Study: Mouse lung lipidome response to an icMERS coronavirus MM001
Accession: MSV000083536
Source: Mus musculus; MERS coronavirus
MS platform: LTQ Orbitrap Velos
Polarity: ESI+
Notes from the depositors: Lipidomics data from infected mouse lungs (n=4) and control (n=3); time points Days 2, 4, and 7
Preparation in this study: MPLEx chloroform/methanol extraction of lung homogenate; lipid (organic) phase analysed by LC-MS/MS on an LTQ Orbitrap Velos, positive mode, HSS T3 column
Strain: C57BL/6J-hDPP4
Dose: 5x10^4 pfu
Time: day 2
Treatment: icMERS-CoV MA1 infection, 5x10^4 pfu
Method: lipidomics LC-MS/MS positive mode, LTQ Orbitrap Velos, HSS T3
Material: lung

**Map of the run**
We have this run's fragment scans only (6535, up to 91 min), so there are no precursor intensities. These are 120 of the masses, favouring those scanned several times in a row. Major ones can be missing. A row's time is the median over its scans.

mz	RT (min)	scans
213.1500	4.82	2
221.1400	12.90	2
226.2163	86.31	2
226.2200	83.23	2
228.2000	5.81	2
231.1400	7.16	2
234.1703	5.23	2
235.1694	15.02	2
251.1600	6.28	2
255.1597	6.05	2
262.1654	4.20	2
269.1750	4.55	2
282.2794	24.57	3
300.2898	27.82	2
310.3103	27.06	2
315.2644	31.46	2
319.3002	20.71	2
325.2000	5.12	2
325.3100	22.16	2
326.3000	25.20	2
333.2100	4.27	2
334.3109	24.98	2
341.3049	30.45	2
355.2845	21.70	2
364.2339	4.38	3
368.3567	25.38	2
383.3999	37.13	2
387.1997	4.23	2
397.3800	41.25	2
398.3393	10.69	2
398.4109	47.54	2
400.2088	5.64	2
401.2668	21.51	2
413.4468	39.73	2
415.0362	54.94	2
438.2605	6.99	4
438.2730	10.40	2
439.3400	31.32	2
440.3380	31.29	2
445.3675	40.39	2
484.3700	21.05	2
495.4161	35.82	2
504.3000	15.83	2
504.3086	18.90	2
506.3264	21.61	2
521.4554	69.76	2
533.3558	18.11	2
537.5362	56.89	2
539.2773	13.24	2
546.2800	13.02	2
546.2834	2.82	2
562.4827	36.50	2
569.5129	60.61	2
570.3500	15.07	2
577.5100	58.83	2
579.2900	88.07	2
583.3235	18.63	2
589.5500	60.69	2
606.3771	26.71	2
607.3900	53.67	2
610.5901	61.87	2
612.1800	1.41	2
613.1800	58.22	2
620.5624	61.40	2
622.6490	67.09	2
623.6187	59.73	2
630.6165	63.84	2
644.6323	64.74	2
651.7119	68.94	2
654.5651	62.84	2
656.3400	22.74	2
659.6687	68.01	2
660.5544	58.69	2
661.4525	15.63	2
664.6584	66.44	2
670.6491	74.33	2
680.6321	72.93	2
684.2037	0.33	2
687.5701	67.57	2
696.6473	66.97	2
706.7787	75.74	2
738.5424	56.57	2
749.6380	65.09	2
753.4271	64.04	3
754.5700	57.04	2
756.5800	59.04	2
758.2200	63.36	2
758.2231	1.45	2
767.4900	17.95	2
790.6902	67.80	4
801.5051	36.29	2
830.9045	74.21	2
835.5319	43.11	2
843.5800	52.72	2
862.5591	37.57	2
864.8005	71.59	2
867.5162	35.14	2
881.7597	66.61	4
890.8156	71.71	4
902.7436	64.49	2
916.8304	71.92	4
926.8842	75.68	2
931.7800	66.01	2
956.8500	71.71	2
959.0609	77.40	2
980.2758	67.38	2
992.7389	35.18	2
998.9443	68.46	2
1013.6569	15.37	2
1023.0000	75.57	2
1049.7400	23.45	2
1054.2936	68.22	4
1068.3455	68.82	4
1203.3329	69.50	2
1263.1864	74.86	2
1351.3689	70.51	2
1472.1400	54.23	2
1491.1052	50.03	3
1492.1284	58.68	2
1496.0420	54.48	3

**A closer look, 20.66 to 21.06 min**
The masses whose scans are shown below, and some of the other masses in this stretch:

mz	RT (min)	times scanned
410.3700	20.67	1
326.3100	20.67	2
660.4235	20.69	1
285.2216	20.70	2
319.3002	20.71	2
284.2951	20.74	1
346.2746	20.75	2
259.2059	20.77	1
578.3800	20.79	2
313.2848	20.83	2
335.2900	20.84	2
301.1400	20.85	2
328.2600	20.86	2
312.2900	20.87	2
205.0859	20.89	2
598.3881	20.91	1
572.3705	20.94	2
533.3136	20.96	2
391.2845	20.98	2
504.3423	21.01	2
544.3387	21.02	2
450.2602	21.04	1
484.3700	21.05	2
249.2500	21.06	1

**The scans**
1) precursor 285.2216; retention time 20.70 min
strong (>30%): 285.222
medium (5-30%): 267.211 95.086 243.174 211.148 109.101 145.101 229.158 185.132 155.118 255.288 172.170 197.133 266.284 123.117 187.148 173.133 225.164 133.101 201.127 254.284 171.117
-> Ion formula C20H29O+; adduct and structure open.
Annotated peaks:
285.222 C20H29O+ (precursor)
267.211 C20H27+ (loss of H2O)
243.174 C17H23O+ (loss of C3H6)
229.158 C16H21O+ (loss of C4H8)
225.164 C17H21+ (loss of C3H8O)
211.148 C16H19+ (loss of C4H10O)
201.127 C14H17O+ (loss of C6H12)
197.133 C15H17+ (loss of C5H12O)
187.148 C14H19+ (loss of C6H10O)
185.132 C14H17+ (loss of C6H12O)
173.133 C13H17+ (loss of C7H12O)
171.117 C13H15+ (loss of C7H14O)
145.101 C11H13+ (loss of C9H16O)
133.101 C10H13+ (loss of C10H16O)
123.117 C9H15+ (loss of C11H14O)
109.101 C8H13+ (loss of C12H16O)
95.086 C7H11+ (loss of C13H18O)

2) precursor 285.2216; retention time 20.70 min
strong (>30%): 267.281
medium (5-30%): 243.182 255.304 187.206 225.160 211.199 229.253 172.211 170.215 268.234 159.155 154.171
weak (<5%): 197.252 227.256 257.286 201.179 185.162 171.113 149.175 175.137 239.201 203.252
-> Ion formula C20H29O+; adduct and structure open. A better scan would help confirm this.

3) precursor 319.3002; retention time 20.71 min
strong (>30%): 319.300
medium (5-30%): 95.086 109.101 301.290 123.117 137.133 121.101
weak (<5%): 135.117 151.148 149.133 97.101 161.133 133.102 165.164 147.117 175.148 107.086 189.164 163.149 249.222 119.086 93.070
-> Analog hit: FA 18:2 | [M+H-H2O]+ | delta +56.0626 | +C4H8. Ion formula C22H39O+. Likely change: C4H8 more (longer chain).
Annotated peaks:
319.300 C22H39O+ (precursor)
301.290 C22H37+ (loss of H2O)
189.164 C14H21+ (loss of C8H18O)
175.148 C13H19+ (loss of C9H20O)
165.164 C12H21+ (loss of C10H18O)
163.149 C12H19+ (loss of C10H20O)
161.133 C12H17+ (loss of C10H22O)
151.148 C11H19+ (loss of C11H20O)
149.133 C11H17+ (loss of C11H22O)
147.117 C11H15+ (loss of C11H24O)
137.133 C10H17+ (loss of C12H22O)
135.117 C10H15+ (loss of C12H24O)
133.102 C10H13+ (loss of C12H26O)
123.117 C9H15+ (loss of C13H24O)
121.101 C9H13+ (loss of C13H26O)
119.086 C9H11+
109.101 C8H13+
107.086 C8H11+
97.101 C7H13+
95.086 C7H11+
93.070 C7H9+

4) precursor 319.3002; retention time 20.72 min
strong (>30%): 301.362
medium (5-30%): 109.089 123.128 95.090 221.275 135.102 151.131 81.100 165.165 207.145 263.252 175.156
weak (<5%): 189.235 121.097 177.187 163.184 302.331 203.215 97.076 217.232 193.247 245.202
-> Ion formula C22H39O+; adduct and structure open. A better scan would help confirm this. Some main peaks are unassigned, so the spectrum may be mixed.

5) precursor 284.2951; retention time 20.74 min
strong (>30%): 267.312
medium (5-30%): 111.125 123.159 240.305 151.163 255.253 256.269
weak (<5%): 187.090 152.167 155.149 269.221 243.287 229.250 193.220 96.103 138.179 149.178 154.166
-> Ion formula probably C18H38NO+. Some main peaks are unassigned, so the spectrum may be mixed.

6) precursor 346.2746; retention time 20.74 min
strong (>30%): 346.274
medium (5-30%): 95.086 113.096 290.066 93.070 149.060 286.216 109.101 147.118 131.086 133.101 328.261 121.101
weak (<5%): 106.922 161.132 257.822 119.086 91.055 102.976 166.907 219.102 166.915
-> Likely formula C22H35NO2 ([M+H]+, ion C22H36NO2+).
Chance of each structure for C22H35NO2 [M+H]+:
CC(=O)C1C(C)CC2C3CCC4N(C)C(=O)CCC4(C)C3CCC21C, p=0.13
C=CCC1(O)CCC2C3CCC4N(C)C(=O)CCC4(C)C3CCC21C, p=0.05
1-amino-2-hydroxydocosa-4,6,8,10,12-pentaen-3-one, CCCCCCCCCC=CC=CC=CC=CC=CC(=O)C(O)CN, p=0.05
other, p=0.77
Annotated peaks:
346.274 C22H36NO2+ (precursor)
286.216 C19H28NO+ (loss of C3H8O)
161.132 C12H17+ (loss of C10H19NO2)
149.060 C9H9O2+ (loss of C13H27N)
147.118 C11H15+ (loss of C11H21NO2)
133.101 C10H13+
131.086 C10H11+
121.101 C9H13+
119.086 C9H11+
113.096 C7H13O+
109.101 C8H13+
95.086 C7H11+
93.070 C7H9+
91.055 C7H7+

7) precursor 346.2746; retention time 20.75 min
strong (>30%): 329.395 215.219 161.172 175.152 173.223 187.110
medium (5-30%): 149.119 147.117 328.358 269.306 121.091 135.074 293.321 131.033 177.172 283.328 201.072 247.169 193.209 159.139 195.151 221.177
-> Ion formula probably C22H36NO2+. Some main peaks are unassigned, so the spectrum may be mixed.

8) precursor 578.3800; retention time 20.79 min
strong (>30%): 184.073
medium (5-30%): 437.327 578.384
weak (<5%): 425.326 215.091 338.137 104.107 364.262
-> Likely formula C29H56NO8P ([M+H]+, ion C29H57NO8P+). Likely class: Glycerophospholipids.
Annotated peaks:
578.384 C29H57NO8P+ (precursor)
437.327 C26H45O5+
184.073 C5H15NO4P+

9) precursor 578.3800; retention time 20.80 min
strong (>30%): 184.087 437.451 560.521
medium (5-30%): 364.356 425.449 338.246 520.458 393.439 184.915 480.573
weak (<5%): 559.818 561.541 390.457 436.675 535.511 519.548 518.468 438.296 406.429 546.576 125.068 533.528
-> Ion formula probably C29H57NO8P+.

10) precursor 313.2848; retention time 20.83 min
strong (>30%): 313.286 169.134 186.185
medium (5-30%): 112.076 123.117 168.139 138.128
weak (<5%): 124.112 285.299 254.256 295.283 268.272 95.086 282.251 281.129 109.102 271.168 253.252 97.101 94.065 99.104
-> Ion formula probably C18H37N2O2+. A better scan would help confirm this.
Annotated peaks:
313.286 C18H37N2O2+ (precursor)
186.185 C11H24NO+ (loss of C7H13NO)
169.134 C9H17N2O+ (loss of C9H20O)
168.139 C10H18NO+ (loss of C8H19NO)
138.128 C9H16N+ (loss of C9H21NO2)
124.112 C8H14N+ (loss of C10H23NO2)
123.117 C9H15+ (loss of C9H22N2O2)
112.076 C6H10NO+

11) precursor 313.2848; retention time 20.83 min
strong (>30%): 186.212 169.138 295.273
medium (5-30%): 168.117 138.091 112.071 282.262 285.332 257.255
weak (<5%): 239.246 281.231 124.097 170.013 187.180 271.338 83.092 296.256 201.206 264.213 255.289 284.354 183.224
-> Ion formula probably C18H37N2O2+. Some main peaks are unassigned, so the spectrum may be mixed.

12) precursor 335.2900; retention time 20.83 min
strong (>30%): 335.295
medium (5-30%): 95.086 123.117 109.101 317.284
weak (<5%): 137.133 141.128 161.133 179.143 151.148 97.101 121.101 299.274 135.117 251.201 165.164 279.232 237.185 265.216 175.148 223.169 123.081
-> Small ions: 135.117 C10H15+, 123.117 C9H15+, 121.101 C9H13+, 109.101 C8H13+, 97.101 C7H13+, 95.086 C7H11+. Formula: undetermined. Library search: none.

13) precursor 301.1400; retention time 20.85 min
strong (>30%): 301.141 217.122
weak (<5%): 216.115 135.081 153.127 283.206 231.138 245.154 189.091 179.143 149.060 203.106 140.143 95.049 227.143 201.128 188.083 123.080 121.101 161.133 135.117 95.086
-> Ion formula probably C16H22NaO4+. The call may need more than this one scan.
Chance of each structure for C16H22O4 [M+Na]+:
Diisobutyl phthalate, CC(C)COC(=O)c1ccccc1C(=O)OCC(C)C, p=0.10
Dibutyl terephthalate, CCCCOC(=O)c1ccc(C(=O)OCCCC)cc1, p=0.04
other, p=0.86
Annotated peaks:
301.141 C16H22NaO4+ (precursor)
231.138 C15H19O2+ (loss of CH3NaO2)
217.122 C14H17O2+ (loss of C2H5NaO2)
189.091 C12H13O2+ (loss of C4H9NaO2)
179.143 C12H19O+ (loss of C4H3NaO3)
153.127 C10H17O+ (loss of C6H5NaO3)
149.060 C9H9O2+ (loss of C7H13NaO2)
135.081 C9H11O+ (loss of C7H11NaO3)

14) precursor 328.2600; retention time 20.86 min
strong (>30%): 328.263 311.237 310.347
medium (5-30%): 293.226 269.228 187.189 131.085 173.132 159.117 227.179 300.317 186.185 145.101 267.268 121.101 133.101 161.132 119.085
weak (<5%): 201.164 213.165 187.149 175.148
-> Ion formula probably C22H34NO+.
Annotated peaks:
328.263 C22H34NO+ (precursor)
311.237 C22H31O+ (loss of NH3)
293.226 C22H29+ (loss of H2O + NH3)
269.228 C20H29+ (loss of C2H5NO)
227.179 C17H23+ (loss of C5H11NO)
213.165 C16H21+ (loss of C6H13NO)
201.164 C15H21+ (loss of C7H13NO)
187.149 C14H19+ (loss of C8H15NO)
186.185 C11H24NO+ (loss of C11H10)
175.148 C13H19+ (loss of C9H15NO)
173.132 C13H17+ (loss of C9H17NO)
161.132 C12H17+ (loss of C10H17NO)
159.117 C12H15+ (loss of C10H19NO)
145.101 C11H13+ (loss of C11H21NO)
133.101 C10H13+ (loss of C12H21NO)
131.085 C10H11+ (loss of C12H23NO)
121.101 C9H13+
119.085 C9H11+

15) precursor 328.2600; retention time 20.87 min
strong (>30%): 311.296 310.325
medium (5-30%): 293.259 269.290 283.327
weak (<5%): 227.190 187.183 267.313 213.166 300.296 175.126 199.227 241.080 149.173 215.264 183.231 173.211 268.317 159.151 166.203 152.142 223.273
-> Ion formula probably C22H34NO+. A better scan would help confirm this. Some main peaks are unassigned, so the spectrum may be mixed.

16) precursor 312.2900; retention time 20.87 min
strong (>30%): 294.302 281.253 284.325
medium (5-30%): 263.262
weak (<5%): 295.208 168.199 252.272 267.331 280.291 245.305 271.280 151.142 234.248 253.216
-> Ion formula probably C19H38NO2+. Some main peaks are unassigned, so the spectrum may be mixed.

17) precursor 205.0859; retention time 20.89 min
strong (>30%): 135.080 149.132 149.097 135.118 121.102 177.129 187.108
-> Ion formula probably C12H13O3+.

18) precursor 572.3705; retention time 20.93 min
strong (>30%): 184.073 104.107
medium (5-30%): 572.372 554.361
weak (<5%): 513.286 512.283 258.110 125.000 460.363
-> LPC 22:4, C30H54NO7P, [M+H]+; lysophosphatidylcholine by its class-specific fragments.
Annotated peaks:
572.372 C30H55NO7P+ (precursor)
554.361 C30H53NO6P+ (loss of H2O)
184.073 C5H15NO4P+
104.107 C5H14NO+

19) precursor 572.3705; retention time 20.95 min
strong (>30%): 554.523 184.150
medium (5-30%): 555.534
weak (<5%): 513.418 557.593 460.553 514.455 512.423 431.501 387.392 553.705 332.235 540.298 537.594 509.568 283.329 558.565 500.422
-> Ion formula C30H55NO7P+; adduct and structure open. A better scan would help confirm this. Some main peaks are unassigned, so the spectrum may be mixed.

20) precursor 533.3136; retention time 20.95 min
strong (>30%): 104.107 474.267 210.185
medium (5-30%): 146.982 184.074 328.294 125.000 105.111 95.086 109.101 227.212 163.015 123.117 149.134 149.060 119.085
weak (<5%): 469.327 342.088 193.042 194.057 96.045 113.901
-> Small ions: 149.134 C11H17+, 123.117 C9H15+, 119.085 C9H11+, 109.101 C8H13+, 104.107 C5H14NO+, 95.086 C7H11+. Often a marker: 104.107 (choline); isomers are possible. Formula: undetermined. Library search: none.

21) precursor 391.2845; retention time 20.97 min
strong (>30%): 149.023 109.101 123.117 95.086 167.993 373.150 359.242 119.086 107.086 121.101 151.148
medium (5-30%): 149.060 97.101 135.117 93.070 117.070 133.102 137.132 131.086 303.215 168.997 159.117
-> Ion formula probably C24H39O4+.
Annotated peaks:
159.117 C12H15+
151.148 C11H19+
149.060 C9H9O2+
149.023 C8H5O3+
137.132 C10H17+
135.117 C10H15+
133.102 C10H13+
131.086 C10H11+
123.117 C9H15+
121.101 C9H13+
119.086 C9H11+
117.070 C9H9+
109.101 C8H13+
107.086 C8H11+
97.101 C7H13+
95.086 C7H11+
93.070 C7H9+

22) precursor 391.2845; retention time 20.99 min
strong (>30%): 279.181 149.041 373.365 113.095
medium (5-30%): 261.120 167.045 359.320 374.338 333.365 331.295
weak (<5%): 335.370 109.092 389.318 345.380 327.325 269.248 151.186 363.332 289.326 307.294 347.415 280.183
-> Ion formula probably C24H39O4+. A better scan would help confirm this. Some main peaks are unassigned, so the spectrum may be mixed.

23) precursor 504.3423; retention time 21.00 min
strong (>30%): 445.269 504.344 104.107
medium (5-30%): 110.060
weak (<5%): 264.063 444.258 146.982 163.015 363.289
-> Tentatively the lipid LPC O-16:0 (C24H52NO6P, [M+Na]+).
Annotated peaks:
504.344 C24H52NNaO6P+ (precursor)
445.269 C21H43NaO6P+ (loss of C3H9N)
110.060 C6H8NO+
104.107 C5H14NO+

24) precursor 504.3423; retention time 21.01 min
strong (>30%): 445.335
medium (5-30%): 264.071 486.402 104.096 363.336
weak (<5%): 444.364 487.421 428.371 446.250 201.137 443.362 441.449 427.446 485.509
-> Tentatively the lipid LPC O-16:0 (C24H52NO6P, [M+Na]+). A better scan would help confirm this.

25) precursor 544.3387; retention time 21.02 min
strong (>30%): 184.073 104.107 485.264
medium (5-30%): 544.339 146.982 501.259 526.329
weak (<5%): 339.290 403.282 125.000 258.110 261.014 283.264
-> Likely the lipid LPC 20:4 (C28H50NO7P, [M+H]+).
Annotated peaks:
544.339 C28H51NO7P+ (precursor)
526.329 C28H49NO6P+ (loss of H2O)
485.264 C25H42O7P+ (loss of C3H9N)
339.290 C21H39O3+
184.073 C5H15NO4P+
104.107 C5H14NO+

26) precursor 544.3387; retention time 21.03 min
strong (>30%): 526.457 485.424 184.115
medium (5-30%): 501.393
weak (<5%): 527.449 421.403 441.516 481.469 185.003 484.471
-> Ion formula probably C28H51NO7P+. A better scan would help confirm this. Some main peaks are unassigned, so the spectrum may be mixed.

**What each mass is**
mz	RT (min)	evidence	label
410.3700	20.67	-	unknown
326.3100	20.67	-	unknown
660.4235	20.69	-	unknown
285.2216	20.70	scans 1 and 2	C20H29O+
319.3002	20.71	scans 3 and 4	C22H39O+
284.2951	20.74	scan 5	tentatively C18H38NO+ (the spectrum may be mixed)
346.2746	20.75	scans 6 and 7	probably C22H35NO2 [M+H]+
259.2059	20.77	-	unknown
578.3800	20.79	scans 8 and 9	probably C29H56NO8P [M+H]+
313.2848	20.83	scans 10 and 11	tentatively C18H37N2O2+
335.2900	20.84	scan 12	unknown
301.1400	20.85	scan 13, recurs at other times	tentatively C16H22NaO4+ (perhaps background, or a peak's tail)
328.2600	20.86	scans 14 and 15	tentatively C22H34NO+
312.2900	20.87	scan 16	tentatively C19H38NO2+ (the spectrum may be mixed)
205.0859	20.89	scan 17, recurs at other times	tentatively C12H13O3+ (perhaps background, or a peak's tail)
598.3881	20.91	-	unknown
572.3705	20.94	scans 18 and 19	LPC 22:4, C30H54NO7P [M+H]+
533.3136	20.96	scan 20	unknown
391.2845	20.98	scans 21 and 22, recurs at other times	tentatively C24H39O4+ (perhaps background, or a peak's tail)
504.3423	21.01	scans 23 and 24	tentatively LPC O-16:0, C24H52NO6P [M+Na]+
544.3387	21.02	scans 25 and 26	likely LPC 20:4, C28H50NO7P [M+H]+
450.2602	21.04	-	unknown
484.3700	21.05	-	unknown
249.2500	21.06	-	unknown